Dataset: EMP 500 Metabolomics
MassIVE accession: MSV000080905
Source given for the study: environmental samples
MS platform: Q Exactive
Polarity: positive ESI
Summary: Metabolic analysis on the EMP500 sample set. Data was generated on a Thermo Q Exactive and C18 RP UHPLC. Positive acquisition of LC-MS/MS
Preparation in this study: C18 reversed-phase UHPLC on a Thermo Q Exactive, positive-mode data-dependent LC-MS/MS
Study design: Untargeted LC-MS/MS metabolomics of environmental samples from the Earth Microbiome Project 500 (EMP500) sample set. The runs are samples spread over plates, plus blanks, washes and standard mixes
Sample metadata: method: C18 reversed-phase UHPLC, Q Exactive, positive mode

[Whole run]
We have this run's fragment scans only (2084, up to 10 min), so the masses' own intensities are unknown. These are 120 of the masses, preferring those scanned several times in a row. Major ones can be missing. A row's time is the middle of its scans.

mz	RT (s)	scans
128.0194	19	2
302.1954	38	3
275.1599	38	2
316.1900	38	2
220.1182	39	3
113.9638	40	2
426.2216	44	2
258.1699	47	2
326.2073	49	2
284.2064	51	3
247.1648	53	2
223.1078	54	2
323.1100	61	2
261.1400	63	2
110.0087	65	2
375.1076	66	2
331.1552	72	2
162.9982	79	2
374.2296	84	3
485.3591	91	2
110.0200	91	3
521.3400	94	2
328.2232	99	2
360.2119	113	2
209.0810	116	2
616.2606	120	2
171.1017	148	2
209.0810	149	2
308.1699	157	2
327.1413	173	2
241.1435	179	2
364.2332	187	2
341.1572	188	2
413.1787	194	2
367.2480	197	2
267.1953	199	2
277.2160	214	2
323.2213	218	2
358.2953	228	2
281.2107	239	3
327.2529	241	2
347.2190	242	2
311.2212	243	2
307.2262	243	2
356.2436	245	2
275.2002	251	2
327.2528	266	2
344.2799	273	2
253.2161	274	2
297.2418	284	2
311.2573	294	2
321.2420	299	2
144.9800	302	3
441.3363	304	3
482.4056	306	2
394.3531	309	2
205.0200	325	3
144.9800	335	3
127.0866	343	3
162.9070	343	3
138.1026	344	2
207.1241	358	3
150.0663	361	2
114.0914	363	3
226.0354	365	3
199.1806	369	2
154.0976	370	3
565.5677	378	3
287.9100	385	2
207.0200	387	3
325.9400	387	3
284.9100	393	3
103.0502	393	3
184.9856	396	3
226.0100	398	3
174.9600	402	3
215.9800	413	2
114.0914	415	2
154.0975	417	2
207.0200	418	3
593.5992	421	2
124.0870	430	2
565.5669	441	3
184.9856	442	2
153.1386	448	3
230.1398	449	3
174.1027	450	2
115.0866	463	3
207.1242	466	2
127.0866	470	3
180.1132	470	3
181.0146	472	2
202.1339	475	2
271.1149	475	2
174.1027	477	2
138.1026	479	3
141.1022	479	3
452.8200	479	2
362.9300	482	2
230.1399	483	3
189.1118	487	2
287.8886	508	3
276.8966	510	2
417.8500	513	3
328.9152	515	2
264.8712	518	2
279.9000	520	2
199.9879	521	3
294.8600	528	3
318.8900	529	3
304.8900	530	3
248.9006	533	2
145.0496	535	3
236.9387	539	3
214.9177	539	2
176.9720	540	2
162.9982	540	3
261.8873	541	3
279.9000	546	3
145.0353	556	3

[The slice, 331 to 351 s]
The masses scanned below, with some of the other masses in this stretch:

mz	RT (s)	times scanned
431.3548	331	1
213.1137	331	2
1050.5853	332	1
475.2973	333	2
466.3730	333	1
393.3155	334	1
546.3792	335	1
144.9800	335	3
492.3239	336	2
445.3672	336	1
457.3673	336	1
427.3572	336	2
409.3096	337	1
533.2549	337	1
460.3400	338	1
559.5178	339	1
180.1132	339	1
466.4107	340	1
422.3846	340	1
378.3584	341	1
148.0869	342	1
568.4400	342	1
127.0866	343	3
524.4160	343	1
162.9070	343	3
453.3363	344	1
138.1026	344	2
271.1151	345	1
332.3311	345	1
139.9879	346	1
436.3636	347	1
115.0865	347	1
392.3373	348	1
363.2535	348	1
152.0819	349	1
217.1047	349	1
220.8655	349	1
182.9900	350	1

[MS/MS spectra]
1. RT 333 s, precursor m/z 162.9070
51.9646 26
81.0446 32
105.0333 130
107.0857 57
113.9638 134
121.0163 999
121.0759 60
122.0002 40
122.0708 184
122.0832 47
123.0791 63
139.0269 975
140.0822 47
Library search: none. No confident formula.

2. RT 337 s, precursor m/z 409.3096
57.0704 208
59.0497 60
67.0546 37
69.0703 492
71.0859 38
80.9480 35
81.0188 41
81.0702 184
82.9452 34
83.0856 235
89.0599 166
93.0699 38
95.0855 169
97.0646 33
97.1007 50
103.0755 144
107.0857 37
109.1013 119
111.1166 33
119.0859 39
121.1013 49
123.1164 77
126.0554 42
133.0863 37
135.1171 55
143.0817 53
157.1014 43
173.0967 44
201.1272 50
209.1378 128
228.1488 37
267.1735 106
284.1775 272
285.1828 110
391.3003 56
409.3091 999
Best ion formula, uncertain: C28H41O2+. A better scan would help confirm this. (p = 0.89).
Peaks:
  57.0704 C4H9+
  59.0497 C3H7O+
  67.0546 C5H7+
  69.0703 C5H9+
  71.0859 C5H11+
  81.0702 C6H9+
  83.0856 C6H11+
  93.0699 C7H9+
  95.0855 C7H11+
  97.0646 C6H9O+
  97.1007 C7H13+
  103.0755 C5H11O2+
  107.0857 C8H11+
  109.1013 C8H13+
  111.1166 C8H15+
  119.0859 C9H11+
  121.1013 C9H13+
  123.1164 C9H15+
  135.1171 C10H15+
  157.1014 C12H13+
  173.0967 C12H13O+
  201.1272 C14H17O+
  267.1735 C19H23O+
  284.1775 C19H24O2+•
  391.3003 C28H39O+ loss of H2O
  409.3091 precursor

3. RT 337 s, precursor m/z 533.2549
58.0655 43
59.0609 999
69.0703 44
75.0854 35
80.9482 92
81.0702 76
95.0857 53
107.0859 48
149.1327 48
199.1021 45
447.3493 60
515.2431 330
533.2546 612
C33H33N4O3+; most likely C33H32N4O3 as [M+H]+. No structure assigned. (p = 0.75). Class: Tetrapyrroles and derivatives. A better scan would help confirm this.
Peaks:
  58.0655 C3H8N+
  59.0609 C2H7N2+
  69.0703 C5H9+
  81.0702 C6H9+
  95.0857 C7H11+
  107.0859 C8H11+
  149.1327 C11H17+
  515.2431 C33H31N4O2+ loss of H2O
  533.2546 precursor

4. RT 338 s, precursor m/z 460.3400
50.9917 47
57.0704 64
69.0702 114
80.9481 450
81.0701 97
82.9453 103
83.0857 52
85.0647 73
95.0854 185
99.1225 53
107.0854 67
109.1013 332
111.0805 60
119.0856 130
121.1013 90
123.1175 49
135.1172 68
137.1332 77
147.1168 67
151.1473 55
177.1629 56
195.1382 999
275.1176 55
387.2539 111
C28H46NO4+; most likely C28H42O4 as [M+NH4]+. No structure assigned. (p = 0.78).
Peaks:
  57.0704 C4H9+
  69.0702 C5H9+
  81.0701 C6H9+
  83.0857 C6H11+
  85.0647 C5H9O+
  95.0854 C7H11+
  107.0854 C8H11+
  109.1013 C8H13+
  111.0805 C7H11O+
  119.0856 C9H11+
  121.1013 C9H13+
  123.1175 C9H15+
  135.1172 C10H15+
  137.1332 C10H17+
  147.1168 C11H15+
  151.1473 C11H19+
  177.1629 C13H21+
  195.1382 C12H19O2+
  387.2539 C24H35O4+ loss of C4H11N

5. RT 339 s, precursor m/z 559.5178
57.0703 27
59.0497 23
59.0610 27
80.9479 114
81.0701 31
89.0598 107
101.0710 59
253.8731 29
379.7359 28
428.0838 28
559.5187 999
Ion formula C34H68N2NaO2+; adduct and structure open. This ion alone may not settle the call. (p = 0.91).
Peaks:
  57.0703 C4H9+
  59.0497 C3H7O+
  59.0610 C2H7N2+
  81.0701 C6H9+
  101.0710 C4H9N2O+
  559.5187 precursor

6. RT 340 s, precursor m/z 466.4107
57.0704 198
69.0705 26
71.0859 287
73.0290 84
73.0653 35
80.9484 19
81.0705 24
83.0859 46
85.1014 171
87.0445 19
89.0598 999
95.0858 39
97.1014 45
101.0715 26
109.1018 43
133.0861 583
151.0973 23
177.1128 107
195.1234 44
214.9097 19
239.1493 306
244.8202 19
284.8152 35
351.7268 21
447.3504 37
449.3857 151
[M+NH4]+ of C25H52O6; a weak lead is CCCCCCCCCCCCCCCOCCOCCOCCOCCOCCO or something close to it. (p = 0.57). Class: Organooxygen compounds.
Peaks:
  57.0704 C4H9+
  71.0859 C5H11+
  73.0290 C3H5O2+
  83.0859 C6H11+
  85.1014 C6H13+
  97.1014 C7H13+
  109.1018 C8H13+
  195.1234 C8H19O5+
  239.1493 C10H23O6+
  449.3857 C25H53O6+ loss of NH3

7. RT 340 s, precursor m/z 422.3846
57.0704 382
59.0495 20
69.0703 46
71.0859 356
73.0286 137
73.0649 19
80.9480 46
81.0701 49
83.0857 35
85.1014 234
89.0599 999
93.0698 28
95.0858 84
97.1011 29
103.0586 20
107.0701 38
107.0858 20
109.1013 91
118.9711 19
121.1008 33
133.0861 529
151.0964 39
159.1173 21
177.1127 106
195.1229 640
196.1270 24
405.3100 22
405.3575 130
[M+NH4]+ of C23H48O5; a weak lead is 2-[2-[2-(2-pentadecoxyethoxy)ethoxy]ethoxy]ethanol, CCCCCCCCCCCCCCCOCCOCCOCCOCCO or something close to it. (p = 0.70). Class: Organooxygen compounds.
Peaks:
  57.0704 C4H9+
  69.0703 C5H9+
  71.0859 C5H11+
  73.0286 C3H5O2+
  81.0701 C6H9+
  85.1014 C6H13+
  95.0858 C7H11+
  109.1013 C8H13+
  195.1229 C8H19O5+
  405.3575 C23H49O5+ loss of NH3

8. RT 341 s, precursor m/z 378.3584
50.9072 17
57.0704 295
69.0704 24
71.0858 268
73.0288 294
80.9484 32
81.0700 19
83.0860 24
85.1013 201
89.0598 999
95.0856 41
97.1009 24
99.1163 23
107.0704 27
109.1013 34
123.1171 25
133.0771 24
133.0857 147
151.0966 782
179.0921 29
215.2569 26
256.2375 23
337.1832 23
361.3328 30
[M+NH4]+ of C21H44O4; a weak lead is 2-[2-(2-pentadecoxyethoxy)ethoxy]ethanol, CCCCCCCCCCCCCCCOCCOCCOCCO or something close to it. (p = 0.70). Class: Organooxygen compounds.
Peaks:
  57.0704 C4H9+
  71.0858 C5H11+
  73.0288 C3H5O2+
  85.1013 C6H13+
  95.0856 C7H11+
  151.0966 C6H15O4+

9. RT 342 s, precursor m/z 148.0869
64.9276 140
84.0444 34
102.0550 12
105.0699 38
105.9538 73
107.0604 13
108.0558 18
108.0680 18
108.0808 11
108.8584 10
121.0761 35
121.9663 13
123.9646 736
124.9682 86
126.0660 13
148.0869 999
Ion formula C8H10N3+; adduct and structure open. A better scan would help confirm this.

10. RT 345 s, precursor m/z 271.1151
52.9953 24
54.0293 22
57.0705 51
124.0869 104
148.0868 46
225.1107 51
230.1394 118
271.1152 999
Reads as inorganic or metal-containing ion. A better scan would help confirm this. (p = 0.76)

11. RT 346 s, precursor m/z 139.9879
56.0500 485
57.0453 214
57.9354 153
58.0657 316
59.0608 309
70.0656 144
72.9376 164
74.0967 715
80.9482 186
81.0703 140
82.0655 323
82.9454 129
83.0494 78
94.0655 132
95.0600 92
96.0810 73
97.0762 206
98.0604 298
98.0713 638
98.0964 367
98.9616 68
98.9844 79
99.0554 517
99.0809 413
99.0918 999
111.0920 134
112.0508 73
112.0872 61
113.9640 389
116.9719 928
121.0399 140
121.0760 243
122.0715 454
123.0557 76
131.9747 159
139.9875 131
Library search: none. No confident formula.

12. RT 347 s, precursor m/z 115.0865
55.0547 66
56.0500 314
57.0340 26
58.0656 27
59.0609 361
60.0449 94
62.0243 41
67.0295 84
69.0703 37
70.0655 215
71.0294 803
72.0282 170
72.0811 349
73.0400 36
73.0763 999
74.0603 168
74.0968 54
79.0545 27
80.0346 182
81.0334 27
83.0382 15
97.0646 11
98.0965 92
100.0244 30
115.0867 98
C5H11N2O+; most likely C5H10N2O as [M+H]+. No structure assigned. (p = 0.89).
Candidates for C5H10N2O [M+H]+, with the chance of each:
  N-(1-aminopropylidene)acetamide, CCC(N)=NC(C)=O 0.06
  N-ethanimidoyl-N-methylacetamide, CC(=N)N(C)C(C)=O 0.05
  not listed 0.89
Peaks:
  55.0547 C4H7+ loss of CH4N2O
  56.0500 C3H6N+ loss of C2H5NO
  59.0609 C2H7N2+ loss of C3H4O
  60.0449 C2H6NO+ loss of C3H5N
  67.0295 C3H3N2+
  70.0655 C4H8N+ loss of CH3NO
  72.0811 C4H10N+ loss of HNCO
  73.0763 C3H9N2+ loss of C2H2O
  74.0603 C3H8NO+ loss of C2H3N
  115.0867 precursor

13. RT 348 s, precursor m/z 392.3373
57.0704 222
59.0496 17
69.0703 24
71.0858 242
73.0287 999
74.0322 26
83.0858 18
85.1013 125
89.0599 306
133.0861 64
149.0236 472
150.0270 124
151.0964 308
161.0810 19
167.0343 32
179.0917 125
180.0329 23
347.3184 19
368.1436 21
C21H46NO5+; most likely C21H42O5 as [M+NH4]+. No structure assigned. (p = 0.78).
Candidates for C21H42O5 [M+NH4]+, with the chance of each:
  CCCCCCCCCCCCCCOCCOCCOCCOC=O (in silico) 0.19
  not listed 0.81
Peaks:
  57.0704 C4H9+
  71.0858 C5H11+
  73.0287 C3H5O2+
  85.1013 C6H13+
  151.0964 C6H15O4+
  179.0917 C7H15O5+

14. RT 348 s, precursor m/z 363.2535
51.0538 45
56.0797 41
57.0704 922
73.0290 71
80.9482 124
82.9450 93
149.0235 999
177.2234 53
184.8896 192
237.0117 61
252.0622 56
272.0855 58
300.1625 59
Best ion formula, uncertain: C22H35O4+. (p = 0.50).
Candidates for C22H34O4 [M+H]+, with the chance of each:
  Diisoheptyl phthalate, CC(C)CCCCOC(=O)c1ccccc1C(=O)OCCCCC(C)C 0.24
  Diheptyl phthalate, CCCCCCCOC(=O)c1ccccc1C(=O)OCCCCCCC 0.07
  not listed 0.69
Peaks:
  57.0704 C4H9+
  73.0290 C3H5O2+
  149.0235 C8H5O3+

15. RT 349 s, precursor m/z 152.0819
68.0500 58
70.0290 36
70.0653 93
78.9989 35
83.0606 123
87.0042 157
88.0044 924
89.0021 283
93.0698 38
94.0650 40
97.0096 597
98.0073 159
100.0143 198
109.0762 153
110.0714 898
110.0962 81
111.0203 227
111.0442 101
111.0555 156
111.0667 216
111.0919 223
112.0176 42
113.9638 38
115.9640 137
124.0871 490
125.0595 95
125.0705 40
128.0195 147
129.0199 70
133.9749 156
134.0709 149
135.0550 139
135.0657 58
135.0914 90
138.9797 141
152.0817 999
Best ion formula, uncertain: C7H10N3O+.

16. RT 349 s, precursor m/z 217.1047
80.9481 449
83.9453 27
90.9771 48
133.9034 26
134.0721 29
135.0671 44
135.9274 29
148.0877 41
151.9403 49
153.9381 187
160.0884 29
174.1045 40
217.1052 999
Reads as inorganic or metal-containing ion. A better scan would help confirm this. (p = 0.78)

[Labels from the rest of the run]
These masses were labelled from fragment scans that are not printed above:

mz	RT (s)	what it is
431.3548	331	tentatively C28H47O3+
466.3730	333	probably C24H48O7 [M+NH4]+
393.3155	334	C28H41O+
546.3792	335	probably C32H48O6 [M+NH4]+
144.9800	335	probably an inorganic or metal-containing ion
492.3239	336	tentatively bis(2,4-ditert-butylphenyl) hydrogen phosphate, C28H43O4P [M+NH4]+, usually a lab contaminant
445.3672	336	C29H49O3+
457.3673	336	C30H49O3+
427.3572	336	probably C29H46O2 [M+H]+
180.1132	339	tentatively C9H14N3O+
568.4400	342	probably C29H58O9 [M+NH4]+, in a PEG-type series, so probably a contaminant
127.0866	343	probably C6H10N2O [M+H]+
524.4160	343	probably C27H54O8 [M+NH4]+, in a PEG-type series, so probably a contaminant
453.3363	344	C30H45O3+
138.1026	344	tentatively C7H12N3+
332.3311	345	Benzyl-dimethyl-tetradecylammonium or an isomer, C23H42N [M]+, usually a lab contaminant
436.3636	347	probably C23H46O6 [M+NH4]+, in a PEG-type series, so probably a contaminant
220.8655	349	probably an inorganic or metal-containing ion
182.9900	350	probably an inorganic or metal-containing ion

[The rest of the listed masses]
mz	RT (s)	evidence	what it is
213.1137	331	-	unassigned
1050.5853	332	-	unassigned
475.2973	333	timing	probably [M+H]+ of the molecule that gives 492.3239 (C28H43O4P), usually a lab contaminant
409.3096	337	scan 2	tentatively C28H41O2+
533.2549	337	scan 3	probably C33H32N4O3 [M+H]+
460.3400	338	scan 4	probably C28H42O4 [M+NH4]+
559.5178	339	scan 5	probably C34H68N2NaO2+
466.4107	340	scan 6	tentatively CCCCCCCCCCCCCCCOCCOCCOCCOCCOCCO or an isomer, C25H52O6 [M+NH4]+, usually a lab contaminant
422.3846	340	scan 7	tentatively 2-[2-[2-(2-pentadecoxyethoxy)ethoxy]ethoxy]ethanol or an isomer, C23H48O5 [M+NH4]+, usually a lab contaminant
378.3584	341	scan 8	tentatively 2-[2-(2-pentadecoxyethoxy)ethoxy]ethanol or an isomer, C21H44O4 [M+NH4]+, usually a lab contaminant
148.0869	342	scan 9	probably C8H10N3+
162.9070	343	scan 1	unassigned
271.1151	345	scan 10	probably an inorganic or metal-containing ion
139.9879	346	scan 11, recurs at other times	unassigned (perhaps background, or a peak's tail)
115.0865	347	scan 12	probably C5H10N2O [M+H]+
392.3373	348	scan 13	probably C21H42O5 [M+NH4]+, in a PEG-type series, so probably a contaminant
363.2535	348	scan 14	tentatively C22H35O4+
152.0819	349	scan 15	tentatively C7H10N3O+
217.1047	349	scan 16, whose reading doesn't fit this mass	unassigned

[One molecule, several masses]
- At 336 s, 2 masses probably come from one molecule, tentatively bis(2,4-ditert-butylphenyl) hydrogen phosphate (C28H43O4P), usually a lab contaminant: 492.3239 [M+NH4]+ and 475.2973 [M+H]+.